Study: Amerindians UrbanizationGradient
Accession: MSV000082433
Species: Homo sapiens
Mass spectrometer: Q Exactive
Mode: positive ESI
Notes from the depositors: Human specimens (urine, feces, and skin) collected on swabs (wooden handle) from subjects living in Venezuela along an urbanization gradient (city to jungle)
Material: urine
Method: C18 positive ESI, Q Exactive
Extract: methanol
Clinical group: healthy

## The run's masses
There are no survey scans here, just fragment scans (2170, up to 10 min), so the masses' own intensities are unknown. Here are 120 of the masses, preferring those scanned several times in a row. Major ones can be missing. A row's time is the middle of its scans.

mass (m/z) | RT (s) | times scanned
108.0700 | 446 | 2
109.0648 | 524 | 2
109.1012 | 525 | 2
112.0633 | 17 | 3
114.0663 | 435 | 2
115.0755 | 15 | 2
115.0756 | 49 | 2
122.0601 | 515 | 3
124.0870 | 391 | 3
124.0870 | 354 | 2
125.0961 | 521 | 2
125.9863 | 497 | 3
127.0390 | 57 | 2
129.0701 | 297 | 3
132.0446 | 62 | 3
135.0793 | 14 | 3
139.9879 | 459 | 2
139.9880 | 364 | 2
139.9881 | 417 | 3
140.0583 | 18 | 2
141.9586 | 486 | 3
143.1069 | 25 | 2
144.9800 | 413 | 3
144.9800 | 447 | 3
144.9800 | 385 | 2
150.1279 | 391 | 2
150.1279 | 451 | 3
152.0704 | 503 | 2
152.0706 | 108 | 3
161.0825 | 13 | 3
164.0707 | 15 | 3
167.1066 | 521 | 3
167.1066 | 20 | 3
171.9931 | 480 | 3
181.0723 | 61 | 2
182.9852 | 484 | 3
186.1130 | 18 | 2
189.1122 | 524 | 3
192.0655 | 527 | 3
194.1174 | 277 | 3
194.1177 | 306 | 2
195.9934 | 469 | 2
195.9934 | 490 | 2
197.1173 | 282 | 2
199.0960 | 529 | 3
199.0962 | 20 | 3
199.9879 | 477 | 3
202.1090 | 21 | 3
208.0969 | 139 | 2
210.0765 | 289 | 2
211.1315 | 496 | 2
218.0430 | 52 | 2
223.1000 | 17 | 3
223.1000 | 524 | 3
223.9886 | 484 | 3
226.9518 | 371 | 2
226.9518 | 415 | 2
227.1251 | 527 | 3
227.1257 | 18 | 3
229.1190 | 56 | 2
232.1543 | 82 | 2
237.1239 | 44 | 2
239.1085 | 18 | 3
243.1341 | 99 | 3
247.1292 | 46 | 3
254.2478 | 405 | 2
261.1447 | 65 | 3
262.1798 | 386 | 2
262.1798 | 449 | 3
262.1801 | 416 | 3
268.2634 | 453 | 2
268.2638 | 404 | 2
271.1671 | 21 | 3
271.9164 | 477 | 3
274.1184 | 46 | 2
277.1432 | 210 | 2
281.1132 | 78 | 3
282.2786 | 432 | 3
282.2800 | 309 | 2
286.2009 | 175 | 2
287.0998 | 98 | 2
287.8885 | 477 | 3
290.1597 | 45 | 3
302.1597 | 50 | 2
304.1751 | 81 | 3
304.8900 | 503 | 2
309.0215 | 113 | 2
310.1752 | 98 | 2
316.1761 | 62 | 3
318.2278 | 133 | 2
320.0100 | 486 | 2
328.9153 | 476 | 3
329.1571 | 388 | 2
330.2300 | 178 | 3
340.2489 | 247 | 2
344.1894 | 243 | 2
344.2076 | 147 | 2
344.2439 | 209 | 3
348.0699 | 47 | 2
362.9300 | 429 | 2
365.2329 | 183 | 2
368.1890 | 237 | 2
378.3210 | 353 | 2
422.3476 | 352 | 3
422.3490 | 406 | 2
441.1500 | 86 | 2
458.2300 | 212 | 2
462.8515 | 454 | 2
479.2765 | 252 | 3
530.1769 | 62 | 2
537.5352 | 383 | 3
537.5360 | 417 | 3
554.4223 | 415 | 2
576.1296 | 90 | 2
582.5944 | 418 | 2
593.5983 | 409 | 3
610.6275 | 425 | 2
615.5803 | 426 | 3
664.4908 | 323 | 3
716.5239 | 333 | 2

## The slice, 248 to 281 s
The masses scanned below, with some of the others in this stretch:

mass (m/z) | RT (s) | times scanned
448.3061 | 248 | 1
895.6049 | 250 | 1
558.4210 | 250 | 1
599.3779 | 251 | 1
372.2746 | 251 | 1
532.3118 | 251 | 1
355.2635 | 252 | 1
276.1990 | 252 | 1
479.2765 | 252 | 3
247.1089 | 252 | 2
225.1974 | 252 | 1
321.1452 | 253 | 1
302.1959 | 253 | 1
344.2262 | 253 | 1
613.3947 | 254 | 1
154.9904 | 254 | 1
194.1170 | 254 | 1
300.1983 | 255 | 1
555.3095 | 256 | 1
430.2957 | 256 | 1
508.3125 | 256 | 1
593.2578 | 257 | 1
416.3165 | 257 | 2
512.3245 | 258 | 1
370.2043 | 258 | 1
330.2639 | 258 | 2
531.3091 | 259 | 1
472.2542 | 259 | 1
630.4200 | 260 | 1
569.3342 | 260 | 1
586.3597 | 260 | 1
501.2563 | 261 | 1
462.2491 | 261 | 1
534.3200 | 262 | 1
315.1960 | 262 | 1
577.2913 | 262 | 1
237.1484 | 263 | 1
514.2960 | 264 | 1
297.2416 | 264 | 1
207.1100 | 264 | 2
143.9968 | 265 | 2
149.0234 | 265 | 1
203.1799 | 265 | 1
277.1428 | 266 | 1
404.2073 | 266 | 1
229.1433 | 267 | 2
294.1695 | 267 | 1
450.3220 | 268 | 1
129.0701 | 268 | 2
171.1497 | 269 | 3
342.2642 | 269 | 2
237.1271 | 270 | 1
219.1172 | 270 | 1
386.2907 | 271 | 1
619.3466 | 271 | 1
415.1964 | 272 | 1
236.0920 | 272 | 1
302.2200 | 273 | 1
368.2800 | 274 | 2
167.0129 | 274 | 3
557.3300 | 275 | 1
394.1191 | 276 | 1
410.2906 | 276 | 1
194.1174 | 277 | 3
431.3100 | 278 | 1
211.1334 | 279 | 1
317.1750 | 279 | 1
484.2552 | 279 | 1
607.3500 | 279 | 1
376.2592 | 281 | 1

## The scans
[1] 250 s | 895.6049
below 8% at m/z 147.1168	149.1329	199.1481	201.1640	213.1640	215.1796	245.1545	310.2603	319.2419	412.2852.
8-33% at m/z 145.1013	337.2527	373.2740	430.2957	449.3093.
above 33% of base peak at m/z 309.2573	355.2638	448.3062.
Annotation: Tentative composition C52H83N2O10+. Likely class: Steroids and steroid derivatives.
Fragment ions:
- 145.1013 C11H13+
- 149.1329 C11H17+
- 309.2573 C23H33+
- 319.2419 C24H31+
- 337.2527 C24H33O+
- 355.2638 C24H35O2+
- 373.2740 C24H37O3+
- 412.2852 C26H38NO3+
- 430.2957 C26H40NO4+
- 448.3062 C26H42NO5+

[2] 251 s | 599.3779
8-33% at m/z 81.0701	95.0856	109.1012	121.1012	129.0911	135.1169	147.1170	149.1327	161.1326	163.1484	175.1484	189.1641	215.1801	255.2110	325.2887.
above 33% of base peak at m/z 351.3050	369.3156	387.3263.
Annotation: Likely formula C32H54O10 ([M+H]+, ion C32H55O10+). Likely class: Steroids and steroid derivatives.
Fragment ions:
- 81.0701 C6H9+
- 95.0856 C7H11+
- 109.1012 C8H13+
- 121.1012 C9H13+
- 129.0911 C7H13O2+
- 135.1169 C10H15+
- 147.1170 C11H15+
- 149.1327 C11H17+
- 161.1326 C12H17+
- 163.1484 C12H19+
- 175.1484 C13H19+
- 189.1641 C14H21+
- 215.1801 C16H23+
- 255.2110 C19H27+
- 325.2887 C24H37+
- 369.3156 C26H41O+
- 387.3263 C26H43O2+

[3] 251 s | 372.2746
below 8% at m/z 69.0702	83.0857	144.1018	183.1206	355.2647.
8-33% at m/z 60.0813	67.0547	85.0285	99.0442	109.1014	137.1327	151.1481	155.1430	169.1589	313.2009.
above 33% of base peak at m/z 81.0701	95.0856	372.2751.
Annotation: Tentative composition C20H38NO5+. A better scan would help confirm this.
Fragment ions:
- 60.0813 C3H10N+
- 67.0547 C5H7+
- 69.0702 C5H9+
- 81.0701 C6H9+
- 83.0857 C6H11+
- 85.0285 C4H5O2+
- 95.0856 C7H11+
- 99.0442 C5H7O2+
- 109.1014 C8H13+
- 137.1327 C10H17+
- 144.1018 C7H14NO2+
- 151.1481 C11H19+
- 155.1430 C10H19O+
- 169.1589 C11H21O+
- 313.2009 C17H29O5+
- 372.2751 C20H38NO5+ precursor

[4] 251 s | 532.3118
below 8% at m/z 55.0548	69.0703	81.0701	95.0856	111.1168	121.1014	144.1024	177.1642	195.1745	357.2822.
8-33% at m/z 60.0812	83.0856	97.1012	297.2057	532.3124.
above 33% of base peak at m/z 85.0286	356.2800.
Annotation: Tentative composition C26H46NO10+.
Fragment ions:
- 60.0812 C3H10N+
- 69.0703 C5H9+
- 81.0701 C6H9+
- 83.0856 C6H11+
- 85.0286 C4H5O2+
- 95.0856 C7H11+
- 97.1012 C7H13+
- 177.1642 C13H21+
- 195.1745 C13H23O+
- 297.2057 C17H29O4+
- 356.2800 C20H38NO4+
- 532.3124 C26H46NO10+ precursor

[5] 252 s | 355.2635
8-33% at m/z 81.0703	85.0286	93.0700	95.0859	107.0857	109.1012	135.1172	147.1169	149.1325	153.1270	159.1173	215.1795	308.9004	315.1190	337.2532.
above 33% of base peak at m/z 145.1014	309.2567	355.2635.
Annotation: Tentatively 12-Ketolithocholic acid, CC(CCC(=O)O)C1CCC2C3CCC4CC(O)CCC4(C)C3CC(=O)C12C (C24H38O4, [M+H-2H2O]+). Likely class: Steroids and steroid derivatives.
Fragment ions:
- 81.0703 C6H9+
- 85.0286 C4H5O2+
- 93.0700 C7H9+
- 95.0859 C7H11+
- 107.0857 C8H11+
- 109.1012 C8H13+
- 135.1172 C10H15+
- 145.1014 C11H13+
- 147.1169 C11H15+
- 149.1325 C11H17+
- 153.1270 C10H17O+
- 159.1173 C12H15+
- 215.1795 C16H23+
- 309.2567 C23H33+
- 337.2532 C24H33O+
- 355.2635 C24H35O2+ precursor
Possible structures for C24H38O4 [M+H-2H2O]+ (probability):
- 12-Ketolithocholic acid, CC(CCC(=O)O)C1CCC2C3CCC4CC(O)CCC4(C)C3CC(=O)C12C 67%
- something else 33%

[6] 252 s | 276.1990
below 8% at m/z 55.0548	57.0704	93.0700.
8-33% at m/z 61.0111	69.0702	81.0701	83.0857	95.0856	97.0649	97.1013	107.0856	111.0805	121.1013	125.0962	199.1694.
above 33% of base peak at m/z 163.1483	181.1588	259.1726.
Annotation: Neutral losses: NH3 to 259.1726. Ranked ion formulas (unconfirmed): C14H30NO2S+, score 0.87. Top candidate: [M+H]+ of C14H29NO2S. If C14H30NO2S+: fragment formulas: 259.1726 C14H27O2S+, 199.1694 C12H23O2+, 181.1588 C12H21O+, 163.1483 C12H19+, 125.0962 C8H13O+, 121.1013 C9H13+, 111.0805 C7H11O+, 107.0856 C8H11+, 97.1013 C7H13+, 97.0649 C6H9O+, 95.0856 C7H11+, 93.0700 C7H9+, 83.0857 C6H11+, 81.0701 C6H9+, 69.0702 C5H9+, 61.0111 C2H5S+, 57.0704 C4H9+, 55.0548 C4H7+.

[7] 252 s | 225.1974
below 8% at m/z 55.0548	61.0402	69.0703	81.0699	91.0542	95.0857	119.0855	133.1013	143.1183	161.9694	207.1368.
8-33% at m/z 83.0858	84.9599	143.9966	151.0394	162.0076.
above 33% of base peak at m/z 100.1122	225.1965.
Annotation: Tentatively Dicyclohexylurea, O=C(NC1CCCCC1)NC1CCCCC1 (C13H24N2O, [M+H]+).
Fragment ions:
- 55.0548 C4H7+
- 69.0703 C5H9+
- 81.0699 C6H9+
- 83.0858 C6H11+
- 91.0542 C7H7+
- 95.0857 C7H11+
- 100.1122 C6H14N+
- 119.0855 C9H11+
- 133.1013 C10H13+
- 143.1183 C7H15N2O+
- 225.1965 C13H25N2O+ precursor
Possible structures for C13H24N2O [M+H]+ (probability):
- Dicyclohexylurea, O=C(NC1CCCCC1)NC1CCCCC1 65%
- something else 35%

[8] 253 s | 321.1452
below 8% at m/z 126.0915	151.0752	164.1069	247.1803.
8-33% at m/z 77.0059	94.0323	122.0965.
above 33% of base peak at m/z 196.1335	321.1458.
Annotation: Tentative composition C16H21N2O5+. This spectrum alone may not be enough to confirm it.
Fragment ions:
- 122.0965 C8H12N+
- 126.0915 C7H12NO+
- 151.0752 C9H11O2+
- 164.1069 C10H14NO+
- 196.1335 C11H18NO2+
- 321.1458 C16H21N2O5+ precursor

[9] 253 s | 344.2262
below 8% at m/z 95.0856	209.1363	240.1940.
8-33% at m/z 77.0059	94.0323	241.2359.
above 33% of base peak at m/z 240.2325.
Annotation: Ranked ion formulas (unconfirmed): C18H34NO3S+, score 0.57. Top candidate: [M+H]+ of C18H33NO3S. If C18H34NO3S+: assigned ions: 240.2325 C15H30NO+, 209.1363 C13H21S+, 94.0323 C2H8NOS+, 77.0059 C2H5OS+.

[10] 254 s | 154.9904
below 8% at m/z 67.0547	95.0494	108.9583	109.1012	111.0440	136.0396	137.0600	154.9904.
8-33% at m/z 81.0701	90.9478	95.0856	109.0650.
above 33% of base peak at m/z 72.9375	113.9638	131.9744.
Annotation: Reads as inorganic or metal-containing ion.

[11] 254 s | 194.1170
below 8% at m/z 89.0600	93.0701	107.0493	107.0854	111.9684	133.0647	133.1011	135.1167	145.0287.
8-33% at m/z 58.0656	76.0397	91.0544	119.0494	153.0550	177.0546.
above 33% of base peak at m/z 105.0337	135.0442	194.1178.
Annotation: Tentative composition C11H16NO2+.
Fragment ions:
- 58.0656 C3H8N+
- 76.0397 C2H6NO2+
- 91.0544 C7H7+
- 93.0701 C7H9+
- 105.0337 C7H5O+
- 107.0493 C7H7O+
- 107.0854 C8H11+
- 119.0494 C8H7O+
- 133.0647 C9H9O+
- 133.1011 C10H13+
- 135.0442 C8H7O2+
- 135.1167 C10H15+
- 194.1178 C11H16NO2+ precursor

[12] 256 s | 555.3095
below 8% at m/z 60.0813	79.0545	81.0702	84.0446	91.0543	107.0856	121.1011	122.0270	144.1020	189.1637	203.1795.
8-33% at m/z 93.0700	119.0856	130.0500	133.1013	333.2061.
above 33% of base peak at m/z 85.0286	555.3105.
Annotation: Low-mass fragments fit 133.1013 C10H13+, 130.0500 C5H8NO3+, 121.1011 C9H13+, 119.0856 C9H11+, 107.0856 C8H11+, 93.0700 C7H9+, 91.0543 C7H7+, 85.0286 C4H5O2+, 84.0446 C4H6NO+, 81.0702 C6H9+, 79.0545 C6H7+, 60.0813 C3H10N+. Often a marker: 85.0286 (the acylcarnitine marker); isomers are possible. Ranked ion formulas (unconfirmed): C28H47N2O7S+, score 0.20.

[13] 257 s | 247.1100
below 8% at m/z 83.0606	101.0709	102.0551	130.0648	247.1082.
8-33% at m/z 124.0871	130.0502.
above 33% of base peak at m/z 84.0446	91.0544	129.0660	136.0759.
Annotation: Ion formula C13H15N2O3+; adduct and structure open. Likely class: Carboxylic acids and derivatives.
Fragment ions:
- 83.0606 C4H7N2+
- 84.0446 C4H6NO+
- 91.0544 C7H7+
- 102.0551 C4H8NO2+
- 129.0660 C5H9N2O2+
- 130.0502 C5H8NO3+
- 130.0648 C9H8N+
- 136.0759 C8H10NO+
- 247.1082 C13H15N2O3+ precursor

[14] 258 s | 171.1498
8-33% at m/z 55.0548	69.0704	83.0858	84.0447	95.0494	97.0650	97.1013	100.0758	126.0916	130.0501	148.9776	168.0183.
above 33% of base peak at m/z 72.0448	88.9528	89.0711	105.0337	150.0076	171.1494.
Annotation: Likely formula C9H18N2O ([M+H]+, ion C9H19N2O+). A better scan would help confirm this.
Fragment ions:
- 55.0548 C4H7+
- 69.0704 C5H9+
- 72.0448 C3H6NO+
- 83.0858 C6H11+
- 84.0447 C4H6NO+
- 89.0711 C3H9N2O+
- 97.0650 C6H9O+
- 97.1013 C7H13+
- 100.0758 C5H10NO+
- 126.0916 C7H12NO+
- 171.1494 C9H19N2O+ precursor

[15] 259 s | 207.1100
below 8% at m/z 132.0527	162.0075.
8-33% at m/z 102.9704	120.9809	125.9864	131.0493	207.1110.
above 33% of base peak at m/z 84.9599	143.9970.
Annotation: Tentative composition C9H16N2NaO2+. Another ion of the same compound would help confirm this. Much of the strong signal is not assigned to this ion.

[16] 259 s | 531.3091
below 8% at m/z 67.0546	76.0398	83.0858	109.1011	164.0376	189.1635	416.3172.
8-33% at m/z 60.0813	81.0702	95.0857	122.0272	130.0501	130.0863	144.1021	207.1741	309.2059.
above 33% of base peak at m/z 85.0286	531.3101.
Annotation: Low-mass fragments fit 130.0501 C5H8NO3+, 109.1011 C8H13+, 95.0857 C7H11+, 85.0286 C4H5O2+, 81.0702 C6H9+, 60.0813 C3H10N+. Often a marker: 85.0286 (the acylcarnitine marker); isomers are possible. Ranked ion formulas (unconfirmed): C26H47N2O7S+, score 0.24; C29H43N2O7+, score 0.08.

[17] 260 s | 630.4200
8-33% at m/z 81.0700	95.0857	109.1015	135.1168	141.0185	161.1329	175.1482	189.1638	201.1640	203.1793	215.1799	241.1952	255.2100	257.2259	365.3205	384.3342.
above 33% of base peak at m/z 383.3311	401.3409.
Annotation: Likely formula C33H56O10 ([M+NH4]+, ion C33H60NO10+). Likely class: Steroids and steroid derivatives.
Fragment ions:
- 81.0700 C6H9+
- 95.0857 C7H11+
- 109.1015 C8H13+
- 135.1168 C10H15+
- 141.0185 C6H5O4+
- 161.1329 C12H17+
- 175.1482 C13H19+
- 189.1638 C14H21+
- 201.1640 C15H21+
- 203.1793 C15H23+
- 215.1799 C16H23+
- 241.1952 C18H25+
- 255.2100 C19H27+
- 257.2259 C19H29+
- 401.3409 C27H45O2+

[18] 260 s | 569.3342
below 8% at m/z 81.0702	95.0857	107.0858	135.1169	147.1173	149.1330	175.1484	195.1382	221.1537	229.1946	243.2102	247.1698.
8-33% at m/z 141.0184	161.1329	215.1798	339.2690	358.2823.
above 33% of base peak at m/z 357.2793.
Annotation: Likely CC(CCC(=O)O)C1CCC2C3C(O)CC4CC(OC5OC(C(=O)O)C(O)C(O)C5O)CCC4(C)C3CCC12C or a close isomer (C30H48O10, [M+H]+). Likely class: Steroids and steroid derivatives.
Fragment ions:
- 81.0702 C6H9+
- 95.0857 C7H11+
- 107.0858 C8H11+
- 135.1169 C10H15+
- 141.0184 C6H5O4+
- 147.1173 C11H15+
- 149.1330 C11H17+
- 161.1329 C12H17+
- 175.1484 C13H19+
- 195.1382 C12H19O2+
- 215.1798 C16H23+
- 221.1537 C14H21O2+
- 229.1946 C17H25+
- 243.2102 C18H27+
- 247.1698 C16H23O2+
- 339.2690 C24H35O+
- 357.2793 C24H37O2+

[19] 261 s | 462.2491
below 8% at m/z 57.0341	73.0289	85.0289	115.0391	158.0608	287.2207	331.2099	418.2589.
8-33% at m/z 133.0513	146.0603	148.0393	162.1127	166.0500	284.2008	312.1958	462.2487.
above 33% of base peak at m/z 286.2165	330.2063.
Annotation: Neutral losses: C5H8O4 to 330.2063, C6H8O6 to 286.2165. Ranked ion formulas (unconfirmed): C25H36NO7+, score 0.78. If C25H36NO7+: assigned ions: 418.2589 C24H36NO5+, 330.2063 C20H28NO3+, 312.1958 C20H26NO2+, 286.2165 C19H28NO+, 284.2008 C19H26NO+, 166.0500 C8H8NO3+, 162.1127 C7H16NO3+, 158.0608 C10H8NO+, 85.0289 C4H5O2+, 73.0289 C3H5O2+, 57.0341 C3H5O+.

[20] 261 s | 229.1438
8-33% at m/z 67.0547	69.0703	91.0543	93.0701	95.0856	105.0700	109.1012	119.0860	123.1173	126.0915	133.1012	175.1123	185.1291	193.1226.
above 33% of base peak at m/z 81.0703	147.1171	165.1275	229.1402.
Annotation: Neutral losses: 2 H2O to 193.1226, 3 H2O to 175.1123, CH2O2 + H2O to 165.1275. Low-mass fragments fit 123.1173 C9H15+, 109.1012 C8H13+, 95.0856 C7H11+, 93.0701 C7H9+, 81.0703 C6H9+, 69.0703 C5H9+, 67.0547 C5H7+.

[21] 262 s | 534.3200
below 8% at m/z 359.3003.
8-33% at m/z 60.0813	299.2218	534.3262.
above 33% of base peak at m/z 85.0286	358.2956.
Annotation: Tentative composition C26H49NO8P+. A better scan would help confirm this.
Fragment ions:
- 60.0813 C3H10N+
- 85.0286 C4H5O2+
- 299.2218 C17H31O4+
- 358.2956 C20H40NO4+
- 534.3262 C26H49NO8P+ precursor

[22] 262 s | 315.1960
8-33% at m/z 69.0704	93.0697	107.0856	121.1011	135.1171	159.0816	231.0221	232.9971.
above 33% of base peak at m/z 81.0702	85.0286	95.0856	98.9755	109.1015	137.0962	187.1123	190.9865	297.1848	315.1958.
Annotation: Likely formula C20H26O3 ([M+H]+, ion C20H27O3+).
Fragment ions:
- 69.0704 C5H9+
- 81.0702 C6H9+
- 85.0286 C4H5O2+
- 93.0697 C7H9+
- 95.0856 C7H11+
- 107.0856 C8H11+
- 109.1015 C8H13+
- 121.1011 C9H13+
- 135.1171 C10H15+
- 137.0962 C9H13O+
- 159.0816 C11H11O+
- 187.1123 C13H15O+
- 297.1848 C20H25O2+
- 315.1958 C20H27O3+ precursor
Possible structures for C20H26O3 [M+H]+ (probability):
- 4-Oxoretinoic acid, CC(C=CC1=C(C)C(=O)CCC1(C)C)=CC=CC(C)=CC(=O)O 10%
- something else 90%

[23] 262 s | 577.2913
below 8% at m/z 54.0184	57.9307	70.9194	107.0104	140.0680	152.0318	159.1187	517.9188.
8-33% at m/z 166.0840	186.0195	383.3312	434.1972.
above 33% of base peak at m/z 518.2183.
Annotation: Tentative composition C28H46N2NaO7S+.
Fragment ions:
- 107.0104 C4H4NaO2+
- 140.0680 C5H11NNaO2+
- 152.0318 C5H7NNaO3+
- 166.0840 C7H13NNaO2+
- 383.3312 C27H43O+
- 434.1972 C21H33NNaO5S+
- 518.2183 C25H37NNaO7S+

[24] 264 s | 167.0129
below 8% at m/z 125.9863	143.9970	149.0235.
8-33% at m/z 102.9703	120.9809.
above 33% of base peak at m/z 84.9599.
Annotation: Reads as inorganic or metal-containing ion.

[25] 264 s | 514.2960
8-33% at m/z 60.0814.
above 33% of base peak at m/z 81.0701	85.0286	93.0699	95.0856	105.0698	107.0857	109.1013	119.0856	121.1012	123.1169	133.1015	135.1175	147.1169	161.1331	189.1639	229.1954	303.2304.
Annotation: Ranked ion formulas (unconfirmed): C33H40NO4+, score 0.64. If C33H40NO4+: fragments: 229.1954 C17H25+, 189.1639 C14H21+, 161.1331 C12H17+, 147.1169 C11H15+, 135.1175 C10H15+, 133.1015 C10H13+, 123.1169 C9H15+, 121.1012 C9H13+, 119.0856 C9H11+, 109.1013 C8H13+, 107.0857 C8H11+, 105.0698 C8H9+, 95.0856 C7H11+, 93.0699 C7H9+, 85.0286 C4H5O2+, 81.0701 C6H9+, 60.0814 C3H10N+.

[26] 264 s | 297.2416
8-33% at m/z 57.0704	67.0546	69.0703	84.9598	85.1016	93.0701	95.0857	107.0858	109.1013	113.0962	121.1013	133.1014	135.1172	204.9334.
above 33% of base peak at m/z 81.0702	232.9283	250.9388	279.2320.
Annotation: Ion formula C18H33O3+; adduct and structure open.
Fragment ions:
- 57.0704 C4H9+
- 67.0546 C5H7+
- 69.0703 C5H9+
- 81.0702 C6H9+
- 85.1016 C6H13+
- 93.0701 C7H9+
- 95.0857 C7H11+
- 107.0858 C8H11+
- 109.1013 C8H13+
- 113.0962 C7H13O+
- 121.1013 C9H13+
- 133.1014 C10H13+
- 135.1172 C10H15+
- 279.2320 C18H31O2+

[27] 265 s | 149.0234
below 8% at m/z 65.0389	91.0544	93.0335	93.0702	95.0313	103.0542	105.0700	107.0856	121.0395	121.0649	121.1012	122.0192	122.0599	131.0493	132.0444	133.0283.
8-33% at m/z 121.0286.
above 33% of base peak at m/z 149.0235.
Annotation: Ion formula C8H5O3+; adduct and structure open.

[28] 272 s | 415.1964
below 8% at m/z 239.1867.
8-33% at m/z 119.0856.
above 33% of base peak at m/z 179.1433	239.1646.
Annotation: Tentative composition C20H31O9+.
Fragment ions:
- 119.0856 C9H11+
- 179.1433 C12H19O+
- 239.1646 C14H23O3+

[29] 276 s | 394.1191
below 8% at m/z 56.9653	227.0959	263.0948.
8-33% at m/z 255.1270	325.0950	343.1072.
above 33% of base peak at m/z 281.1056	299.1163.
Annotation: No confident match or formula.

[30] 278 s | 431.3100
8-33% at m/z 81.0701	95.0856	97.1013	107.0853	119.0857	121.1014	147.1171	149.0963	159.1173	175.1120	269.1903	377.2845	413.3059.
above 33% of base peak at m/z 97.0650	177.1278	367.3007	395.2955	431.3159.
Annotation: Low-mass fragments fit 159.1173 C12H15+, 147.1171 C11H15+, 121.1014 C9H13+, 119.0857 C9H11+, 107.0853 C8H11+, 97.1013 C7H13+, 97.0650 C6H9O+, 95.0856 C7H11+, 81.0701 C6H9+.

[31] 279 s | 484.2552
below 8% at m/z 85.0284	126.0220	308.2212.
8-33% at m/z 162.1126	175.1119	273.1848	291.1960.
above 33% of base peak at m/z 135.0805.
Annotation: Ranked ion formulas (unconfirmed): C24H38NO9+, score 0.82; C25H42NO4S2+, score 0.11. Top candidate: [M+NH4]+ of C24H34O9. If C24H38NO9+: peaks explained: 308.2212 C18H30NO3+, 291.1960 C18H27O3+, 273.1848 C18H25O2+, 175.1119 C12H15O+, 162.1126 C7H16NO3+, 135.0805 C9H11O+.

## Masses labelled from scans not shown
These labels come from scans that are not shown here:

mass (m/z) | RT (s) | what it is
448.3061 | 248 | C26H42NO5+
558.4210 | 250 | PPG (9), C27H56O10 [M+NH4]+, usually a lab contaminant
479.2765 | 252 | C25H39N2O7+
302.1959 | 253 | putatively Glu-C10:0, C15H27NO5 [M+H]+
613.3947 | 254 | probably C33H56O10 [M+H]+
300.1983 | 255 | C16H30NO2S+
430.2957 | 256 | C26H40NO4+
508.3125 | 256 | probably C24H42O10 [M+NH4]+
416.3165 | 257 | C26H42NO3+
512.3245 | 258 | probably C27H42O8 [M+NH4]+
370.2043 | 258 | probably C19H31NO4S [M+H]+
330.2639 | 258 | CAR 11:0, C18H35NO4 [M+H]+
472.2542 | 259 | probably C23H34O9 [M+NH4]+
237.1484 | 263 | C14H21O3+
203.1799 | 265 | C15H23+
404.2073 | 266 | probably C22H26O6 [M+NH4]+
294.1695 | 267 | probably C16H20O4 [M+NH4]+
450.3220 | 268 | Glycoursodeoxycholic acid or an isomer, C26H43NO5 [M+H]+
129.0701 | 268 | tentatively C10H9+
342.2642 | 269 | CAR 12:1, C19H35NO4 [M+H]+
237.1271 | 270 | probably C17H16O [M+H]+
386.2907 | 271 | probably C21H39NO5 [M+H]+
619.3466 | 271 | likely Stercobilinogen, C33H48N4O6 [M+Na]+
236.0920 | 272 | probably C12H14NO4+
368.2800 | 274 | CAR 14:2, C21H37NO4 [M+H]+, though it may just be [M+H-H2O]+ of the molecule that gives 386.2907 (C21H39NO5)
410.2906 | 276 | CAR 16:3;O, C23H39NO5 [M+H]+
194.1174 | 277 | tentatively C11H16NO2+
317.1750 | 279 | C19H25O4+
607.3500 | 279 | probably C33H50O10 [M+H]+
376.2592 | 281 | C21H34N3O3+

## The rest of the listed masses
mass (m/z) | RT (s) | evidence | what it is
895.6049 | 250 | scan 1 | tentatively C52H83N2O10+
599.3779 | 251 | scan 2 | probably C32H54O10 [M+H]+
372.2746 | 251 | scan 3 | tentatively C20H38NO5+
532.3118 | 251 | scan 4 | tentatively C26H46NO10+
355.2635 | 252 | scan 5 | tentatively 12-Ketolithocholic acid, C24H38O4 [M+H-2H2O]+
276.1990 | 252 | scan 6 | unassigned
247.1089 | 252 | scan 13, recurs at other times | C13H15N2O3+ (perhaps background, or a peak's tail)
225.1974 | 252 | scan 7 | tentatively Dicyclohexylurea, C13H24N2O [M+H]+, usually a lab contaminant
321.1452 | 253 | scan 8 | tentatively C16H21N2O5+
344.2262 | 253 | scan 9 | unassigned
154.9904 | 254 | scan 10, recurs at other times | probably an inorganic or metal-containing ion (perhaps background, or a peak's tail)
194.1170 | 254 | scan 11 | tentatively C11H16NO2+
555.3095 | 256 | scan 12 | unassigned
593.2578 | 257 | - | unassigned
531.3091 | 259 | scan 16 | unassigned
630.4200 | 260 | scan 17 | probably C33H56O10 [M+NH4]+
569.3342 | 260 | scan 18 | likely CC(CCC(=O)O)C1CCC2C3C(O)CC4CC(OC5OC(C(=O)O)C(O)C(O)C5O)CCC4(C)C3CCC12C or an isomer, C30H48O10 [M+H]+
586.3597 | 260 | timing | probably [M+NH4]+ of the molecule that gives 569.3342 (C30H48O10)
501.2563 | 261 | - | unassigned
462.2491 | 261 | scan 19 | unassigned
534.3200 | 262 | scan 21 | tentatively C26H49NO8P+
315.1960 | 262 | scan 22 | probably C20H26O3 [M+H]+
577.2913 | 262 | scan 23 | tentatively C28H46N2NaO7S+
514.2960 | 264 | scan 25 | unassigned
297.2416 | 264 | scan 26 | C18H33O3+
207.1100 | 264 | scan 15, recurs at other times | tentatively C9H16N2NaO2+ (the spectrum may be mixed) (perhaps background, or a peak's tail)
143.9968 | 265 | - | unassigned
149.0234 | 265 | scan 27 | probably C8H5O3+
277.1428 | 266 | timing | probably [M+H]+ of the molecule that gives 294.1695 (C16H20O4)
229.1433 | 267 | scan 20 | unassigned
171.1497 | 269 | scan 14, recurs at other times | probably C9H18N2O [M+H]+ (perhaps background, or a peak's tail)
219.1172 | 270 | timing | probably [M+H-H2O]+ of the molecule that gives 237.1271 (C17H16O)
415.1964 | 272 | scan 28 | tentatively C20H31O9+
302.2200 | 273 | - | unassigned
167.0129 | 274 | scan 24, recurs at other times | probably an inorganic or metal-containing ion (perhaps background, or a peak's tail)
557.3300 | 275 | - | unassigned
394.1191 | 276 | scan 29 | unassigned
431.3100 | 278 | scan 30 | unassigned
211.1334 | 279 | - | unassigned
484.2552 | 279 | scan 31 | unassigned

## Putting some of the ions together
- At 260 s, 2 masses probably come from one molecule, likely CC(CCC(=O)O)C1CCC2C3C(O)CC4CC(OC5OC(C(=O)O)C(O)C(O)C5O)CCC4(C)C3CCC12C or an isomer (C30H48O10): 569.3342 [M+H]+ and 586.3597 [M+NH4]+.
- At 267 s, 2 masses probably come from one molecule, C16H20O4: 294.1695 [M+NH4]+ and 277.1428 [M+H]+.
- At 270 s, 2 masses probably come from one molecule, C17H16O: 237.1271 [M+H]+ and 219.1172 [M+H-H2O]+.